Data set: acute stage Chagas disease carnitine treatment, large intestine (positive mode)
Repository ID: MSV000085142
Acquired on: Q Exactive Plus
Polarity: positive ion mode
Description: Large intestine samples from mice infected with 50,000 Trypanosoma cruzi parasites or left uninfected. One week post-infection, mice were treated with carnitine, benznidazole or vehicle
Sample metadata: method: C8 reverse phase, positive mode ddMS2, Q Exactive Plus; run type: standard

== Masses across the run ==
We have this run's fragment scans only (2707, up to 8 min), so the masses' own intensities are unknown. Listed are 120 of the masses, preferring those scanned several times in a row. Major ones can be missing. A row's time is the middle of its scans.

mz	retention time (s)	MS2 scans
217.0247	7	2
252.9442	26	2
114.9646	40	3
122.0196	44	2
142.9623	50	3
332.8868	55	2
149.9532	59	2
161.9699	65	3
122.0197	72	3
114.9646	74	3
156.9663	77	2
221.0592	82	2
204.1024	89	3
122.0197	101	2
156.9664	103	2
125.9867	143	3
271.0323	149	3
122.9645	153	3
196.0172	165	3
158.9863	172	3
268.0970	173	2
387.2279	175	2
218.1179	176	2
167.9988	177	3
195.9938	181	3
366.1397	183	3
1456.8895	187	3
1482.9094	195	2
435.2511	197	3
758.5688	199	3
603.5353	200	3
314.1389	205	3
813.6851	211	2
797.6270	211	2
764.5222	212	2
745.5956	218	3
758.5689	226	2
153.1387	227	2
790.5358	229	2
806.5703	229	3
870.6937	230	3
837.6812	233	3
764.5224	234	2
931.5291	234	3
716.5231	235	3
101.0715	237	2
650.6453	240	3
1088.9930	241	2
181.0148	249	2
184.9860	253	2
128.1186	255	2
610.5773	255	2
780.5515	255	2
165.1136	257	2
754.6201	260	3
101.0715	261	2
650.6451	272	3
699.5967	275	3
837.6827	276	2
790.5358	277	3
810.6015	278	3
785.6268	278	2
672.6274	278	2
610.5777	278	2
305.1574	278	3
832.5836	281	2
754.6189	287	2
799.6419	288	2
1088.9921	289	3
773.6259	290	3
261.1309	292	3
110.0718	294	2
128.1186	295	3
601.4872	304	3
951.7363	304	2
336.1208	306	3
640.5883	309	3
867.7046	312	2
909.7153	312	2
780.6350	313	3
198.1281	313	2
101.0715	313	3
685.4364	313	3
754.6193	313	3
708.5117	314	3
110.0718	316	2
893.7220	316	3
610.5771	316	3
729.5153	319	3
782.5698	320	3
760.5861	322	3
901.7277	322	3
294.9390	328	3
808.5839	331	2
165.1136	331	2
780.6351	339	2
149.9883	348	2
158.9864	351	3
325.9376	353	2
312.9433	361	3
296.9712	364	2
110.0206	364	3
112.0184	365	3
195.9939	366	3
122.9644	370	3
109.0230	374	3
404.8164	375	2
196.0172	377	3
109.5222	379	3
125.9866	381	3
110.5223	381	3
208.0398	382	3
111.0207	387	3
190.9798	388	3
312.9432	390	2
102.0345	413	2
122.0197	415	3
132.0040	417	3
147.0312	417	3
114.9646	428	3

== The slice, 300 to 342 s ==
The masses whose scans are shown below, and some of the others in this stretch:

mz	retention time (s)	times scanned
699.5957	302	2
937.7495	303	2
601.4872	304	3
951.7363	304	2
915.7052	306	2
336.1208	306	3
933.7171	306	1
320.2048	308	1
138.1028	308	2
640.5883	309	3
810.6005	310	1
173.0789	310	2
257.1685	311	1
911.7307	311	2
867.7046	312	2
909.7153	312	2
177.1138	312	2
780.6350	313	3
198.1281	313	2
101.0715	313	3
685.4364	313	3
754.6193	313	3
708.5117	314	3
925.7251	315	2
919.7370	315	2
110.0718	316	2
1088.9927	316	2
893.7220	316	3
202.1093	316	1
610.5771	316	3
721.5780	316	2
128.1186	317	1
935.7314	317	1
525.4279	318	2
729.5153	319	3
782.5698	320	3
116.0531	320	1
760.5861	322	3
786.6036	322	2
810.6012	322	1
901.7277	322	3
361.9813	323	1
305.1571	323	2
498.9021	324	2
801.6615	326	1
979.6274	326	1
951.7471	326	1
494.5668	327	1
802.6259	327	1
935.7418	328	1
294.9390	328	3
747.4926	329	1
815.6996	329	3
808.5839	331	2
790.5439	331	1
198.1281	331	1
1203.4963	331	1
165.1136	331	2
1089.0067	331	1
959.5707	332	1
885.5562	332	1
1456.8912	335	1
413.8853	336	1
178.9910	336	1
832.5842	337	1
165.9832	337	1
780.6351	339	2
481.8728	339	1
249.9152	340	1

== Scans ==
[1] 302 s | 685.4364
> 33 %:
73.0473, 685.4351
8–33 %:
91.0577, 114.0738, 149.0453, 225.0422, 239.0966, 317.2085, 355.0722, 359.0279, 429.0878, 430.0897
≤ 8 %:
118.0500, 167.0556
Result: Composition C42H63NaO4P+; not identified further. This ion alone may not settle the call.

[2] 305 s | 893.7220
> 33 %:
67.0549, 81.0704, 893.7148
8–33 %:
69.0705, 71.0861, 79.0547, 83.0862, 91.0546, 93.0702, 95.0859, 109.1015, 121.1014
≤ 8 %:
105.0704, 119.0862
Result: Low-mass fragments fit 121.1014 C9H13+, 119.0862 C9H11+, 109.1015 C8H13+, 105.0704 C8H9+, 95.0859 C7H11+, 93.0702 C7H9+, 91.0546 C7H7+, 83.0862 C6H11+, 81.0704 C6H9+, 79.0547 C6H7+, 71.0861 C5H11+, 69.0705 C5H9+, 67.0549 C5H7+. Often a marker: 91.0546 (benzyl or tropylium); isomers are possible.

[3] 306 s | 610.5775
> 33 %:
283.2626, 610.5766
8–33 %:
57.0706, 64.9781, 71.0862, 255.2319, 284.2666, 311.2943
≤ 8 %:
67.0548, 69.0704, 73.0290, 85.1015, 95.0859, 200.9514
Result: Composition C38H76NO4+; not identified further. Confidence 1.00.
Peak assignments: m/z 57.0706 C4H9+; m/z 67.0548 C5H7+; m/z 69.0704 C5H9+; m/z 71.0862 C5H11+; m/z 73.0290 C3H5O2+; m/z 85.1015 C6H13+; m/z 95.0859 C7H11+; m/z 255.2319 C16H31O2+; m/z 283.2626 C18H35O2+; m/z 311.2943 C20H39O2+; m/z 610.5766 precursor

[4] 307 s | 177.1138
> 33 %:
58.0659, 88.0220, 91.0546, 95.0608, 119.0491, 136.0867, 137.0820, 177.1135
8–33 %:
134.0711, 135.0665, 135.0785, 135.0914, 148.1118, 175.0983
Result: Composition C9H13N4+; not identified further. Confidence 0.99.
Peak assignments: m/z 58.0659 C3H8N+; m/z 91.0546 C7H7+ (C2H6N4 lost); m/z 95.0608 C5H7N2+ (C4H6N2 lost); m/z 134.0711 C7H8N3+ (C2H5N lost); m/z 135.0665 C6H7N4+ (C3H6 lost); m/z 135.0785 C7H9N3+•; m/z 135.0914 C8H11N2+ (CH2N2 lost); m/z 136.0867 C7H10N3+ (C2H3N lost); m/z 137.0820 C6H9N4+ (C3H4 lost); m/z 177.1135 precursor

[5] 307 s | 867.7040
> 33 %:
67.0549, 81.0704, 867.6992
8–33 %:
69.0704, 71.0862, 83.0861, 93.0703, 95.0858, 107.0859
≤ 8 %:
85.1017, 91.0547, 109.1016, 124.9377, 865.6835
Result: Low-mass fragments fit 109.1016 C8H13+, 107.0859 C8H11+, 95.0858 C7H11+, 93.0703 C7H9+, 91.0547 C7H7+, 85.1017 C6H13+, 83.0861 C6H11+, 81.0704 C6H9+, 71.0862 C5H11+, 69.0704 C5H9+, 67.0549 C5H7+. Often a marker: 91.0547 (benzyl or tropylium); isomers are possible.

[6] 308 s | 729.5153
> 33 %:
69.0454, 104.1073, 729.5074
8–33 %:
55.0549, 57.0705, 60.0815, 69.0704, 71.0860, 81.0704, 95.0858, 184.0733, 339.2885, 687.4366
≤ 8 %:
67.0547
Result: Low-mass fragments fit 104.1073 C5H14NO+, 95.0858 C7H11+, 81.0704 C6H9+, 71.0860 C5H11+, 69.0704 C5H9+, 69.0454 C3H5N2+, 67.0547 C5H7+, 60.0815 C3H10N+, 57.0705 C4H9+. Often a marker: 104.1073 (choline); isomers are possible.

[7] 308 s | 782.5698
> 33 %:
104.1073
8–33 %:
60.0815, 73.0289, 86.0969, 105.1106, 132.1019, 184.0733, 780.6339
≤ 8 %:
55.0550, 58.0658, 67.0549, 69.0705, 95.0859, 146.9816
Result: Tentative composition C42H82NNaO8P+. A better scan would help confirm this. Confidence 0.83.
Peak assignments: m/z 60.0815 C3H10N+; m/z 73.0289 C3H5O2+; m/z 86.0969 C5H12N+; m/z 104.1073 C5H14NO+; m/z 132.1019 C6H14NO2+; m/z 146.9816 C2H5NaO4P+

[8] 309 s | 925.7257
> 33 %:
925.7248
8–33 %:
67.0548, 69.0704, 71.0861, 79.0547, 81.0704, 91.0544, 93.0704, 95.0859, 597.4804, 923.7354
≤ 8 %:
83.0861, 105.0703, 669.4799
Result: Tentative composition C59H98NaO6+.
Peak assignments: m/z 67.0548 C5H7+; m/z 69.0704 C5H9+; m/z 71.0861 C5H11+; m/z 79.0547 C6H7+; m/z 81.0704 C6H9+; m/z 83.0861 C6H11+; m/z 91.0544 C7H7+; m/z 93.0704 C7H9+; m/z 95.0859 C7H11+; m/z 105.0703 C8H9+; m/z 925.7248 precursor

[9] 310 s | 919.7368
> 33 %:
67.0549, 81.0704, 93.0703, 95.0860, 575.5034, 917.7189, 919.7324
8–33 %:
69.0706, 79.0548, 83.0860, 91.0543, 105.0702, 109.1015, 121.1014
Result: Tentative composition C57H100NaO7+.
Peak assignments: m/z 67.0549 C5H7+; m/z 69.0706 C5H9+; m/z 79.0548 C6H7+; m/z 81.0704 C6H9+; m/z 83.0860 C6H11+; m/z 91.0543 C7H7+; m/z 93.0703 C7H9+; m/z 95.0860 C7H11+; m/z 105.0702 C8H9+; m/z 109.1015 C8H13+; m/z 121.1014 C9H13+; m/z 919.7324 precursor

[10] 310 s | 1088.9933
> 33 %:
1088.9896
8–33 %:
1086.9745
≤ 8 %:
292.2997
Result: Composition C70H131NNaO5+; not identified further. This ion alone may not settle the call.

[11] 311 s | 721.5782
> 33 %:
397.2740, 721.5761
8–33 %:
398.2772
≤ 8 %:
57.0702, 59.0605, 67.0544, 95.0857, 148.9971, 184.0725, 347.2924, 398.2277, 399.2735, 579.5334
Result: Tentative composition C47H77O5+. A better scan would help confirm this. Confidence 0.80.
Peak assignments: m/z 397.2740 C26H37O3+; m/z 721.5761 precursor

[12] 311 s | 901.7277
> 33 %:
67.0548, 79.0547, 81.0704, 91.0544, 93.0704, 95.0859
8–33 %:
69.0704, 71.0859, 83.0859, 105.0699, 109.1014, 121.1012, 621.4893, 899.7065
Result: Low-mass fragments fit 121.1012 C9H13+, 109.1014 C8H13+, 105.0699 C8H9+, 95.0859 C7H11+, 93.0704 C7H9+, 91.0544 C7H7+, 83.0859 C6H11+, 81.0704 C6H9+, 79.0547 C6H7+, 71.0859 C5H11+, 69.0704 C5H9+, 67.0548 C5H7+. Often a marker: 91.0544 (benzyl or tropylium); isomers are possible.

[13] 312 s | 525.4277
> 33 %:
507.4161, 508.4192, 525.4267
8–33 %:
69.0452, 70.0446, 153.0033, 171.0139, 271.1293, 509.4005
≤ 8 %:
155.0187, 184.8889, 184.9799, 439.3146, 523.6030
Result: Low-mass fragments fit 69.0452 C3H5N2+.

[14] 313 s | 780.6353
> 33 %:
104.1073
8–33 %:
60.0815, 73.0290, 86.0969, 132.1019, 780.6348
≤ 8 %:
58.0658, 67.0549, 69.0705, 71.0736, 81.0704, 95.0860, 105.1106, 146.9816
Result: C46H86NO8+; most likely C46H86NO8 as [M]+. No structure assigned. Confidence 0.90.
Peak assignments: m/z 60.0815 C3H10N+; m/z 73.0290 C3H5O2+; m/z 86.0969 C5H12N+; m/z 104.1073 C5H14NO+; m/z 132.1019 C6H14NO2+; m/z 780.6348 precursor

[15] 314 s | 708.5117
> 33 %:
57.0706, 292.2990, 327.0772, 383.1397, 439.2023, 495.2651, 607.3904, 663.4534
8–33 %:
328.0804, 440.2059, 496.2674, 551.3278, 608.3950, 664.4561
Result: Neutral losses: C2H7N to 663.4534.

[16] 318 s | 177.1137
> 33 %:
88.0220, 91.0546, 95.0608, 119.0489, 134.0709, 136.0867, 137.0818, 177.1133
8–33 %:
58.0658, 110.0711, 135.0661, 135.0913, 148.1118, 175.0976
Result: Composition C9H13N4+; not identified further. Confidence 0.99.
Peak assignments: m/z 58.0658 C3H8N+; m/z 91.0546 C7H7+ (C2H6N4 lost); m/z 95.0608 C5H7N2+ (C4H6N2 lost); m/z 110.0711 C5H8N3+ (C4H5N lost); m/z 119.0489 C6H5N3+•; m/z 134.0709 C7H8N3+ (C2H5N lost); m/z 135.0661 C6H7N4+ (C3H6 lost); m/z 135.0913 C8H11N2+ (CH2N2 lost); m/z 136.0867 C7H10N3+ (C2H3N lost); m/z 137.0818 C6H9N4+ (C3H4 lost); m/z 177.1133 precursor

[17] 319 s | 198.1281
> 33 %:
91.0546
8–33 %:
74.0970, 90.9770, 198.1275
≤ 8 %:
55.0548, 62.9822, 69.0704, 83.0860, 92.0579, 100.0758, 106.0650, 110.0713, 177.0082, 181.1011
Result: Composition C14H16N+; not identified further. Confidence 1.00.
Peak assignments: m/z 91.0546 C7H7+; m/z 198.1275 precursor

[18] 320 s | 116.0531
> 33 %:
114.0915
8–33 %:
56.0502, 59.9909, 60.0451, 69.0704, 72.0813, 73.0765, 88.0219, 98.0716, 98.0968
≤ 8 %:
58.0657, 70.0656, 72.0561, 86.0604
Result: C5H10NS+; most likely C5H9NS as [M+H]+. No structure assigned. Much of the strong signal is not assigned to this ion.

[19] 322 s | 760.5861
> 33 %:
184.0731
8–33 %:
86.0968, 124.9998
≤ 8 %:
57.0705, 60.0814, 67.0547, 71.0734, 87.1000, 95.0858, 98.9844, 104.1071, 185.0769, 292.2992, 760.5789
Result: Fragments are those of a phosphatidylcholine. Mass fits PC 34:1, C42H82NO8P, as [M+H]+.
Peak assignments: m/z 60.0814 C3H10N+; m/z 86.0968 C5H12N+; m/z 124.9998 C2H6O4P+; m/z 184.0731 C5H15NO4P+; m/z 760.5789 precursor

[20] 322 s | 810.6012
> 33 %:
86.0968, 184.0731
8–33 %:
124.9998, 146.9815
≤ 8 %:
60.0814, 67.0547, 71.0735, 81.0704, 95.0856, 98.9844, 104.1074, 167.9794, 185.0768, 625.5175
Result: C46H85NO8P+; most likely C46H84NO8P as [M+H]+. No structure assigned. Confidence 0.94.
Peak assignments: m/z 60.0814 C3H10N+; m/z 67.0547 C5H7+; m/z 86.0968 C5H12N+; m/z 124.9998 C2H6O4P+; m/z 184.0731 C5H15NO4P+

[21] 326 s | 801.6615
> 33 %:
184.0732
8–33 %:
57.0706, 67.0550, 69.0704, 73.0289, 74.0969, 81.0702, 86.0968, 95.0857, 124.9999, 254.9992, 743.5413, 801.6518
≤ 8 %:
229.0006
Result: Low-mass fragments fit 95.0857 C7H11+, 86.0968 C5H12N+, 81.0702 C6H9+, 74.0969 C4H12N+, 73.0289 C3H5O2+, 69.0704 C5H9+.

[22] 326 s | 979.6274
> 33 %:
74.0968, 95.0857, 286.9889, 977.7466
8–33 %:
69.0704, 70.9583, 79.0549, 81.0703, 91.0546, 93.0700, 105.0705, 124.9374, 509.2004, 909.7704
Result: Low-mass fragments fit 105.0705 C8H9+, 95.0857 C7H11+, 93.0700 C7H9+, 91.0546 C7H7+, 81.0703 C6H9+, 79.0549 C6H7+, 74.0968 C4H12N+, 69.0704 C5H9+. Often a marker: 91.0546 (benzyl or tropylium); isomers are possible.

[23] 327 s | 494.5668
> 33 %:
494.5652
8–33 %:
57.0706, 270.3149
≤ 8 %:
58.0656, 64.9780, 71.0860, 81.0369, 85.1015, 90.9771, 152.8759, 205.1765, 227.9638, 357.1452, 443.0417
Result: Composition C34H72N+; not identified further. Confidence 1.00. Likely class: Organonitrogen compounds.
Possible structures for C34H72N [M]+ (probability): Dihexadecyldimethylammonium, CCCCCCCCCCCCCCCC[N+](C)(C)CCCCCCCCCCCCCCCC, p=18%; something else, p=82%
Peak assignments: m/z 57.0706 C4H9+; m/z 58.0656 C3H8N+; m/z 71.0860 C5H11+; m/z 85.1015 C6H13+; m/z 494.5652 precursor

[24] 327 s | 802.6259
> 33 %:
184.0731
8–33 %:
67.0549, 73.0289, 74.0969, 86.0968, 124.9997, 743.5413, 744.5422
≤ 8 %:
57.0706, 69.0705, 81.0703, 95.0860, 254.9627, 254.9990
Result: Tentative composition C45H87NO8P+. The selected precursor is its M+2 isotope peak. Confidence 0.50.

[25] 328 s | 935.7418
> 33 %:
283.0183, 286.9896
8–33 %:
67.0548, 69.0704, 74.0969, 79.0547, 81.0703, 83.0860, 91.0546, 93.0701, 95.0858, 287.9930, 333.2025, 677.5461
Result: Low-mass fragments fit 95.0858 C7H11+, 93.0701 C7H9+, 91.0546 C7H7+, 83.0860 C6H11+, 81.0703 C6H9+, 79.0547 C6H7+, 74.0969 C4H12N+, 69.0704 C5H9+, 67.0548 C5H7+.

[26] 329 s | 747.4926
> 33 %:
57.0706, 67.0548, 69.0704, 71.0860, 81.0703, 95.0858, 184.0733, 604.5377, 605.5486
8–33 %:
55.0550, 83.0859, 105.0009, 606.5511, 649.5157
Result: Neutral losses: H3PO4 to 649.5157. Low-mass fragments fit 95.0858 C7H11+, 83.0859 C6H11+, 81.0703 C6H9+, 71.0860 C5H11+, 69.0704 C5H9+, 67.0548 C5H7+.

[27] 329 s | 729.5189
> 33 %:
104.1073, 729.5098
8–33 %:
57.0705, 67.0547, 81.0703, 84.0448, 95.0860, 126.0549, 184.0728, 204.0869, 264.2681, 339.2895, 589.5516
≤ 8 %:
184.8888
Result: Low-mass fragments fit 126.0549 C6H8NO2+, 104.1073 C5H14NO+, 95.0860 C7H11+, 84.0448 C4H6NO+, 81.0703 C6H9+, 67.0547 C5H7+, 57.0705 C4H9+. Often a marker: 104.1073 (choline), 84.0448 (glutamate or glutamine fragment); isomers are possible.

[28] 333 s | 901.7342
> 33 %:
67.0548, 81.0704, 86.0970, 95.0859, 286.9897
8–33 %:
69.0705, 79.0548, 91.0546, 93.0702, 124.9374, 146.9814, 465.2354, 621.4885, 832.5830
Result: Low-mass fragments fit 95.0859 C7H11+, 93.0702 C7H9+, 91.0546 C7H7+, 86.0970 C5H12N+, 81.0704 C6H9+, 79.0548 C6H7+, 69.0705 C5H9+, 67.0548 C5H7+. Often a marker: 91.0546 (benzyl or tropylium); isomers are possible.

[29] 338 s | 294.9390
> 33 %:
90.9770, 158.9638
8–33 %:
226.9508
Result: Reads as salt cluster ion. Confidence 0.80.

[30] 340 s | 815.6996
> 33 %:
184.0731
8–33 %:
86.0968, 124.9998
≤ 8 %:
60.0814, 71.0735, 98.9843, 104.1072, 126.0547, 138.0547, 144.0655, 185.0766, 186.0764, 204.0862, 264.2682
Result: [M+H]+ of SM 42:1;O2, C47H95N2O6P (rule-based lipid annotation).
Peak assignments: m/z 60.0814 C3H10N+; m/z 86.0968 C5H12N+; m/z 124.9998 C2H6O4P+; m/z 184.0731 C5H15NO4P+

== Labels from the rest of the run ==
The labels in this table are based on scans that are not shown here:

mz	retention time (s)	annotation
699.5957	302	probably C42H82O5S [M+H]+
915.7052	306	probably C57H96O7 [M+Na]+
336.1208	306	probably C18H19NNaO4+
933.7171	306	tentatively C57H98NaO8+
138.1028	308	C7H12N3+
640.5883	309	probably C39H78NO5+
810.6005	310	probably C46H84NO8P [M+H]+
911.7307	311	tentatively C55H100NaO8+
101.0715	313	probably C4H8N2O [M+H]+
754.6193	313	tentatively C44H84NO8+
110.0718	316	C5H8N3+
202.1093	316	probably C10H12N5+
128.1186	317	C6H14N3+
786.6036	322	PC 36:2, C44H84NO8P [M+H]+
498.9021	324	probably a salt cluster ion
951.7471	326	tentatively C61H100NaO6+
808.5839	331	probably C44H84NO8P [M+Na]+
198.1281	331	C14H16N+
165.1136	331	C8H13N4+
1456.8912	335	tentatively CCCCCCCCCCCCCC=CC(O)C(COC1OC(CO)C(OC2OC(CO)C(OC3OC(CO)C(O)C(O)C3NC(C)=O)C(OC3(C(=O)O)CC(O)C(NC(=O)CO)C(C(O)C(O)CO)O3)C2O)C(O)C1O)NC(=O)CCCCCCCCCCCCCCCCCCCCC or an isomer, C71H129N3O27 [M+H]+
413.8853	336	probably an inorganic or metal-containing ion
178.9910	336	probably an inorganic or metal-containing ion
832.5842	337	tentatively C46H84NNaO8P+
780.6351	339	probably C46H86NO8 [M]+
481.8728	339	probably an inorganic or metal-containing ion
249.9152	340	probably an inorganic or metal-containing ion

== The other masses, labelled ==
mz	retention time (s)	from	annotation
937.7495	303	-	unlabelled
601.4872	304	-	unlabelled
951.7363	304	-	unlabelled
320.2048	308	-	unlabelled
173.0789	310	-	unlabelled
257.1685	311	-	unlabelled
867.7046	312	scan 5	unlabelled
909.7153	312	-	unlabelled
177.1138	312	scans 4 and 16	C9H13N4+
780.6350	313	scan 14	probably C46H86NO8 [M]+
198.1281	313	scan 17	C14H16N+
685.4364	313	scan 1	probably C42H63NaO4P+
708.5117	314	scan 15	unlabelled
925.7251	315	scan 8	tentatively C59H98NaO6+
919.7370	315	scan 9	tentatively C57H100NaO7+
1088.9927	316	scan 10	probably C70H131NNaO5+
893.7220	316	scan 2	unlabelled
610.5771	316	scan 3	C38H76NO4+
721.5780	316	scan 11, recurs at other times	tentatively C47H77O5+ (perhaps background, or a peak's tail)
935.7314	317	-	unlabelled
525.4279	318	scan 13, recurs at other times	unlabelled (perhaps background, or a peak's tail)
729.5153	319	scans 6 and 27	unlabelled
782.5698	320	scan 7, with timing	probably [M+Na]+ of the molecule that gives 760.5861 (PC 34:1)
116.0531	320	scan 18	probably C5H9NS [M+H]+ (the spectrum may be mixed)
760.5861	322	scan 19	PC 34:1, C42H82NO8P [M+H]+
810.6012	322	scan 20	probably C46H84NO8P [M+H]+
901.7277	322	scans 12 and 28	unlabelled
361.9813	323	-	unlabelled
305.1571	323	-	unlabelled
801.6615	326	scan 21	unlabelled
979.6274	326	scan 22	unlabelled
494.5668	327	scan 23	C34H72N+
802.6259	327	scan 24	perhaps an isotope peak of C45H87NO8P+
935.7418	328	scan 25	unlabelled
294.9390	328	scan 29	probably a salt cluster ion
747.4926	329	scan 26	unlabelled
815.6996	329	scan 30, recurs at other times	SM 42:1;O2, C47H95N2O6P [M+H]+ (perhaps background, or a peak's tail)
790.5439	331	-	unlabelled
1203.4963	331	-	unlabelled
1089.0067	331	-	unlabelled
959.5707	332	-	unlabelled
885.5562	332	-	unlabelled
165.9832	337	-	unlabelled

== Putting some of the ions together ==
- At 322 s, 2 masses probably come from one molecule, PC 34:1 (C42H82NO8P): 760.5861 [M+H]+ and 782.5698 [M+Na]+.